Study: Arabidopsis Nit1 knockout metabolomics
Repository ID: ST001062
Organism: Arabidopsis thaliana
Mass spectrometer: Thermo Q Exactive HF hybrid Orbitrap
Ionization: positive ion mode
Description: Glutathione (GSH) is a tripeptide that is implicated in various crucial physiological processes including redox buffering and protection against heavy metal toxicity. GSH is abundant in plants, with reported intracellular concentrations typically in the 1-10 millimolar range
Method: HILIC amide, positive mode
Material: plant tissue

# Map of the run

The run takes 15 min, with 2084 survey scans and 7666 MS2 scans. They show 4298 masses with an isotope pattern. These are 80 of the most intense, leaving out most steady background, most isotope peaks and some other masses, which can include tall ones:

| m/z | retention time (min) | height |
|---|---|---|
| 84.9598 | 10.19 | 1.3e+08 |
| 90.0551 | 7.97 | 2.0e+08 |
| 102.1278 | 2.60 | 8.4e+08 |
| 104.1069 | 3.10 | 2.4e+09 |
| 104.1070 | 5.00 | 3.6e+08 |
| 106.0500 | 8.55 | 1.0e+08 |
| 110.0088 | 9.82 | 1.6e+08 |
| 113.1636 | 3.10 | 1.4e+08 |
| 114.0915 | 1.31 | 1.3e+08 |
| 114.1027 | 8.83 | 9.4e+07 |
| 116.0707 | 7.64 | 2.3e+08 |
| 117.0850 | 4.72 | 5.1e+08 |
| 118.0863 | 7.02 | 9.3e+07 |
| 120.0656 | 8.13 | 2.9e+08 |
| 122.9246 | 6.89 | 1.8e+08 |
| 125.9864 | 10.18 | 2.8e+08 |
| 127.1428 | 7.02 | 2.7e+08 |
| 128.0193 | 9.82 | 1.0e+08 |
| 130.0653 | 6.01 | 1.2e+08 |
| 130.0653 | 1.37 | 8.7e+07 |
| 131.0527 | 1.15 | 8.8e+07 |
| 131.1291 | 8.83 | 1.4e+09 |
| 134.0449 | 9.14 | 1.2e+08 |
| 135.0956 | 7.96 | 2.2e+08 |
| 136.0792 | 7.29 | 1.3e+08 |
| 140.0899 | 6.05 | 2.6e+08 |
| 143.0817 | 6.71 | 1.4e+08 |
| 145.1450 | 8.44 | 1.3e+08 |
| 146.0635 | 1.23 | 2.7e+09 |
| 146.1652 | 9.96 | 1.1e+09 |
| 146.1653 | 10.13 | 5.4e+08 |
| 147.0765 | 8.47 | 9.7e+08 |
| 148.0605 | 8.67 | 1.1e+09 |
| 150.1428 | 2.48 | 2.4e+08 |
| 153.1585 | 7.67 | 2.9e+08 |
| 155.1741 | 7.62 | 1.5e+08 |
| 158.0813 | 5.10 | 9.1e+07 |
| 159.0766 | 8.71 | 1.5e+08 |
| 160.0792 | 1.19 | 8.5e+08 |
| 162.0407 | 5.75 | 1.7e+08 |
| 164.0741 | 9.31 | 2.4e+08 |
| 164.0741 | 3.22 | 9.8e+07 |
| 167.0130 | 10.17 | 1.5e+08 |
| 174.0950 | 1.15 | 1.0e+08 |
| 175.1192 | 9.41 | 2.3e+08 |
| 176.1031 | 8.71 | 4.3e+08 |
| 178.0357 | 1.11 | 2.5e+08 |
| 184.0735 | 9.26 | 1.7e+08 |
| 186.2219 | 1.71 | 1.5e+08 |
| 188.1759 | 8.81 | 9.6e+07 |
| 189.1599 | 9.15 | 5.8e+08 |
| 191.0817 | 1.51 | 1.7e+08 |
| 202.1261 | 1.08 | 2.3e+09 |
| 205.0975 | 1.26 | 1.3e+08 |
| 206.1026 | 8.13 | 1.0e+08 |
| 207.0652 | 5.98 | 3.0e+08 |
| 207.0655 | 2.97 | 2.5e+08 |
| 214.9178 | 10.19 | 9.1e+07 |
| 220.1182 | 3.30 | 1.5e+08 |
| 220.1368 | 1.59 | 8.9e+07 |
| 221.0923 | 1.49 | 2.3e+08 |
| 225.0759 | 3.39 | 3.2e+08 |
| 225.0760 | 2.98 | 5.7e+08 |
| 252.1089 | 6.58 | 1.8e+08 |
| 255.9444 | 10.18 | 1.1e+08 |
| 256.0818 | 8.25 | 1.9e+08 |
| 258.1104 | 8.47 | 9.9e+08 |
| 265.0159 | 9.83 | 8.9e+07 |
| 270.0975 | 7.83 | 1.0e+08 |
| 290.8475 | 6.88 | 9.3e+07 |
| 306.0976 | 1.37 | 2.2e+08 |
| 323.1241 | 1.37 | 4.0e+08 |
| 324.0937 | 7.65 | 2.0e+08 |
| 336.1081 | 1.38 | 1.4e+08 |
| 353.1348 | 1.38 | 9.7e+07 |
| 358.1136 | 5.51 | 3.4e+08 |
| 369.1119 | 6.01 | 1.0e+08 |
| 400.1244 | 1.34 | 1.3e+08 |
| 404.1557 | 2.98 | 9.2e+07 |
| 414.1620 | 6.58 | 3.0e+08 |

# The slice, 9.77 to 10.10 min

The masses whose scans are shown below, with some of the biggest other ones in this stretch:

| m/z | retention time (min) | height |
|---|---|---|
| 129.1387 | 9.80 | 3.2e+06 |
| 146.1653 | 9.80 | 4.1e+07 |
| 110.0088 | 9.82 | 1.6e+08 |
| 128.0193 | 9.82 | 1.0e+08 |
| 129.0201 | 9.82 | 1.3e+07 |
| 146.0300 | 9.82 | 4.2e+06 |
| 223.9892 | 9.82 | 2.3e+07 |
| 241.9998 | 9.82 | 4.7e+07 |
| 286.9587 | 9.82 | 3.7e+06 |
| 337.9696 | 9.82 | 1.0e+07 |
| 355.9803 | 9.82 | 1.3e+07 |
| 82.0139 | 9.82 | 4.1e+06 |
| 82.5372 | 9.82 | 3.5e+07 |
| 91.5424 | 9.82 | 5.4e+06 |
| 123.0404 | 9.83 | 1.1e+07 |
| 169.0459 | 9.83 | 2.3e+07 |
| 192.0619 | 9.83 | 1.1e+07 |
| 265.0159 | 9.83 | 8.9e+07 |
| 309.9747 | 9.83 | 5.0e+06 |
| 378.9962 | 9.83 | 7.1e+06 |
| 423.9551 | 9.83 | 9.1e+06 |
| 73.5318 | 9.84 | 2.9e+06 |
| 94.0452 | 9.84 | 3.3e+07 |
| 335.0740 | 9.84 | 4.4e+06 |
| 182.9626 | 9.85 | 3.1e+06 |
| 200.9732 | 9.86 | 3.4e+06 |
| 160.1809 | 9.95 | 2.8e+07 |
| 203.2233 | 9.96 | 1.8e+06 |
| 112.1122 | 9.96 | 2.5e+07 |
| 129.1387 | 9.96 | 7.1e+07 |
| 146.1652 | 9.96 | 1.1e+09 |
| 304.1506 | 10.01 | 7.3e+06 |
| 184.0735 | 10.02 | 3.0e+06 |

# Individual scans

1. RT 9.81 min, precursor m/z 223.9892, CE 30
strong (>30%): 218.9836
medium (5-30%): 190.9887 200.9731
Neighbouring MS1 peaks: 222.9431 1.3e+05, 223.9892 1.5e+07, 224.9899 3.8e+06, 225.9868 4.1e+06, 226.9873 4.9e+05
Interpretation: Reads as metal adduct ion. Estimated probability 0.58.

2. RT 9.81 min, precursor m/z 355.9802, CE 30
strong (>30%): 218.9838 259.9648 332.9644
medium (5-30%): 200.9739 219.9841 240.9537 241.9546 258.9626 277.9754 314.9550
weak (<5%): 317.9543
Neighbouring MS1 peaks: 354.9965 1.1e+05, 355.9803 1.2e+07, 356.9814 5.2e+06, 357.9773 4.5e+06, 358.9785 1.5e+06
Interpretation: Reads as inorganic or metal-containing ion. Estimated probability 0.80.

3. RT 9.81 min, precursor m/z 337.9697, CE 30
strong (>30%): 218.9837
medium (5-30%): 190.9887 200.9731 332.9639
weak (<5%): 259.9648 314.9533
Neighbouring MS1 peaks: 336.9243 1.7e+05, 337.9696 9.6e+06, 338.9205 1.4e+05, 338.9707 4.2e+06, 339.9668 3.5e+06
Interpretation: Reads as inorganic or metal-containing ion. Estimated probability 0.80.

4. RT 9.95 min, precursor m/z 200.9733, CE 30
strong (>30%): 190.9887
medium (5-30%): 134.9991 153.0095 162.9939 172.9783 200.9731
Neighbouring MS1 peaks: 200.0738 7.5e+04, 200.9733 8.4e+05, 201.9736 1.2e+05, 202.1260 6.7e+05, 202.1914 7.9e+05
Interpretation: Reads as calcium adduct ion (CaC8H3NO3+). Estimated probability 0.93.

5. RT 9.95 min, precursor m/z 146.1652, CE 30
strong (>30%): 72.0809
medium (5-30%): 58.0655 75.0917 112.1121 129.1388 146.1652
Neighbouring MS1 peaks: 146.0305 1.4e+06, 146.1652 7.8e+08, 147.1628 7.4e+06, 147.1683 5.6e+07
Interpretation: Neutral formula C7H19N3 ([M+H]+); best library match spermidine, SMILES NCCCCNCCCN. (Organic nitrogen compounds / Organonitrogen compounds).
Peaks: 58.0655: C3H8N+ (loss of C4H12N2) | 72.0809: C4H10N+ (piece *CCCCN) | 75.0917: C3H11N2+ (loss of C4H9N) | 129.1388: C7H17N2+ (loss of NH3) | 146.1652: C7H20N3+ (precursor)

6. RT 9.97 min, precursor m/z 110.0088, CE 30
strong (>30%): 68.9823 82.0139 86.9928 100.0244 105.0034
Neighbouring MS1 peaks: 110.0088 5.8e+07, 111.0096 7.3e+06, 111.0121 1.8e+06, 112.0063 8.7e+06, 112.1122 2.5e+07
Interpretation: Reads as magnesium adduct ion (MgC3H4NO2+). Estimated probability 0.97.

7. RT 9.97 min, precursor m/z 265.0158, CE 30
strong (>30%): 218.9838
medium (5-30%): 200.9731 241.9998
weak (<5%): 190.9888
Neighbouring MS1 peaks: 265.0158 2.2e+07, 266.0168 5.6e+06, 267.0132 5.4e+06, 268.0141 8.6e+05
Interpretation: Reads as metal adduct ion. Estimated probability 0.66.

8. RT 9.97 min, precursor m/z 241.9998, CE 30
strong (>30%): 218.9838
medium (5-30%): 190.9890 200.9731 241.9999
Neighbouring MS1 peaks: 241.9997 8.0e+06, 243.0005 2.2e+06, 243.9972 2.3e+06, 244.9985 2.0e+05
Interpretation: Reads as inorganic or metal-containing ion. Estimated probability 0.80.

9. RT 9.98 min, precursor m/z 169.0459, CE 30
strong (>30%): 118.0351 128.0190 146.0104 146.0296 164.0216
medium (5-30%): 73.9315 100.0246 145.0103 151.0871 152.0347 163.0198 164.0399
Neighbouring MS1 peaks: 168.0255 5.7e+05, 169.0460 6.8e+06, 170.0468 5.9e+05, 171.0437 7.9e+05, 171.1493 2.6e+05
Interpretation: Reads as magnesium adduct ion (MgC5H9N2O3+). Estimated probability 0.69.

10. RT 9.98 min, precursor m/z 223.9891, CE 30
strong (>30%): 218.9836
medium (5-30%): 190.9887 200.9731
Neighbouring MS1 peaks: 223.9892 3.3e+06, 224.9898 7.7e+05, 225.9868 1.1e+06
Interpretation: Reads as metal adduct ion. Estimated probability 0.58.

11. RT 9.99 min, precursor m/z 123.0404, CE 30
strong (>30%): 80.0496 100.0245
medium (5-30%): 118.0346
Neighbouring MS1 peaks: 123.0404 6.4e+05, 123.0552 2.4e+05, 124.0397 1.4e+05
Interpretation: Reads as magnesium adduct ion (MgC4H7N2O+). Estimated probability 0.57.

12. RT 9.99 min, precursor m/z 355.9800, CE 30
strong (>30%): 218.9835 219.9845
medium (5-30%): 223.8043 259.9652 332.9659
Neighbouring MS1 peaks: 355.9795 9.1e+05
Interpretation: Reads as inorganic or metal-containing ion. Estimated probability 0.80.

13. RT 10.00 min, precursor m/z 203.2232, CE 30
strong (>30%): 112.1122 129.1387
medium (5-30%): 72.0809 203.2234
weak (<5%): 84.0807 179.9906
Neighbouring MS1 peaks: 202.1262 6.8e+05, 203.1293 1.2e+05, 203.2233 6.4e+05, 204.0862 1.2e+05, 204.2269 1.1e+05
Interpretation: Spermine, C10H26N4, [M+H]+, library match (level 2). SMILES NCCCNCCCCNCCCN Isomers are not excluded. (Organic nitrogen compounds / Organonitrogen compounds).
Peaks: 72.0809: C4H10N+ | 84.0807: C5H10N+ | 129.1387: C7H17N2+ (piece *CCCCNCCCN) | 203.2234: C10H27N4+ (precursor)

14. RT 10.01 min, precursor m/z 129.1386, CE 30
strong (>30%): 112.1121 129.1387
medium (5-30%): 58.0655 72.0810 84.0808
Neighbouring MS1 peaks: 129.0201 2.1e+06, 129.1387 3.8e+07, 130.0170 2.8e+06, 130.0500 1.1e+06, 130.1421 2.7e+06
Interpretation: Appears at about the same time as scan 5, and the two masses fit one molecule, C7H19N3, as [M+H]+ there and [M+H-NH3]+ here. The ion is then C7H17N2+.
Peaks: 58.0655: C3H8N+ (loss of C4H9N) | 72.0810: C4H10N+ (loss of C3H7N) | 84.0808: C5H10N+ (loss of C2H7N) | 112.1121: C7H14N+ (loss of NH3) | 129.1387: C7H17N2+ (precursor)

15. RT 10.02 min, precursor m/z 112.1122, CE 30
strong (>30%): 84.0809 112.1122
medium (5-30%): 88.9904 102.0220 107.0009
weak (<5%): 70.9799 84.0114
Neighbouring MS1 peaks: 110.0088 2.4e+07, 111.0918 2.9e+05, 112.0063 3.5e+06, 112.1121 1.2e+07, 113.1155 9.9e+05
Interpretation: Composition C7H14N+; not identified further. May be an in-source fragment. Estimated probability 1.00.
Peaks: 84.0809: C5H10N+ (loss of C2H4) | 112.1122: C7H14N+ (precursor)

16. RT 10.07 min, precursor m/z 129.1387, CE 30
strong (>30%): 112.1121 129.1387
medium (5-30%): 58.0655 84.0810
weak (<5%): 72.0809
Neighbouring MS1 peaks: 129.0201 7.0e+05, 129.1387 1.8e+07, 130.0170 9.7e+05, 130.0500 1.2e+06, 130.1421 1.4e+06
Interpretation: Appears at about the same time as scan 5, and the two masses fit one molecule, C7H19N3, as [M+H]+ there and [M+H-NH3]+ here. The ion is then C7H17N2+.
Peaks: 58.0655: C3H8N+ (loss of C4H9N) | 72.0809: C4H10N+ (loss of C3H7N) | 84.0810: C5H10N+ (loss of C2H7N) | 112.1121: C7H14N+ (loss of NH3) | 129.1387: C7H17N2+ (precursor)

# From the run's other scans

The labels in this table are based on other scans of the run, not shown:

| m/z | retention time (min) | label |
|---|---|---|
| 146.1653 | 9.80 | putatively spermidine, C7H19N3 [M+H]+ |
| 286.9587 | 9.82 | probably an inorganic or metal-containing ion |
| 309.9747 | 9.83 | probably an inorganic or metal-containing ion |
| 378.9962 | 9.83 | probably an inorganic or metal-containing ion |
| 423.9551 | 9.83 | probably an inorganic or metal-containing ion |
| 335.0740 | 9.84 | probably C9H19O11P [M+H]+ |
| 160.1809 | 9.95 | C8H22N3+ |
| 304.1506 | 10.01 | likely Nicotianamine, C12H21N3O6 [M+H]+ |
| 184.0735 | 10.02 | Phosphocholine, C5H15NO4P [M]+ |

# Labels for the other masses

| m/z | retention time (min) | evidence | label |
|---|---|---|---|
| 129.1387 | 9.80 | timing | probably [M+H-NH3]+ of the molecule that gives 146.1653 (putatively spermidine) |
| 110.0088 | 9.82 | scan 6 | probably a magnesium adduct ion |
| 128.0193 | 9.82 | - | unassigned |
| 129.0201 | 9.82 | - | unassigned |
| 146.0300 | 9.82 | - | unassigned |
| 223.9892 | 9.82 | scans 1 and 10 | probably a metal adduct ion |
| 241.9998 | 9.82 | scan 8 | probably an inorganic or metal-containing ion |
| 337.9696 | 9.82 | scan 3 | probably an inorganic or metal-containing ion |
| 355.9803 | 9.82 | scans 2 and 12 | probably an inorganic or metal-containing ion |
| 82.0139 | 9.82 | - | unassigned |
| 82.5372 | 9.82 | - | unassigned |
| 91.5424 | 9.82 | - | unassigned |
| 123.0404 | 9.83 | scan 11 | probably a magnesium adduct ion |
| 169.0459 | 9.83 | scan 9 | probably a magnesium adduct ion |
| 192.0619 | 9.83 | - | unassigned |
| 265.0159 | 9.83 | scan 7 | probably a metal adduct ion |
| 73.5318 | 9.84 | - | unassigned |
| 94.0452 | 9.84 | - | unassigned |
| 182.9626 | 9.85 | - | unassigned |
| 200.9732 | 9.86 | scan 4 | probably a calcium adduct ion |
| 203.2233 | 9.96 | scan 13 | putatively Spermine, C10H26N4 [M+H]+ |
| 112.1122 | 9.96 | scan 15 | C7H14N+ |
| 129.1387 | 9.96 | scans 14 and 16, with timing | probably [M+H-NH3]+ of the molecule that gives 146.1652 (putatively spermidine) |
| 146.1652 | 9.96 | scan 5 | putatively spermidine, C7H19N3 [M+H]+ |

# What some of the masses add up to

- At 9.80 min, 2 masses probably come from one molecule, putatively spermidine (C7H19N3): 146.1653 [M+H]+ and 129.1387 [M+H-NH3]+.
- At 9.96 min, 2 masses probably come from one molecule, putatively spermidine (C7H19N3): 146.1652 [M+H]+ and 129.1387 [M+H-NH3]+.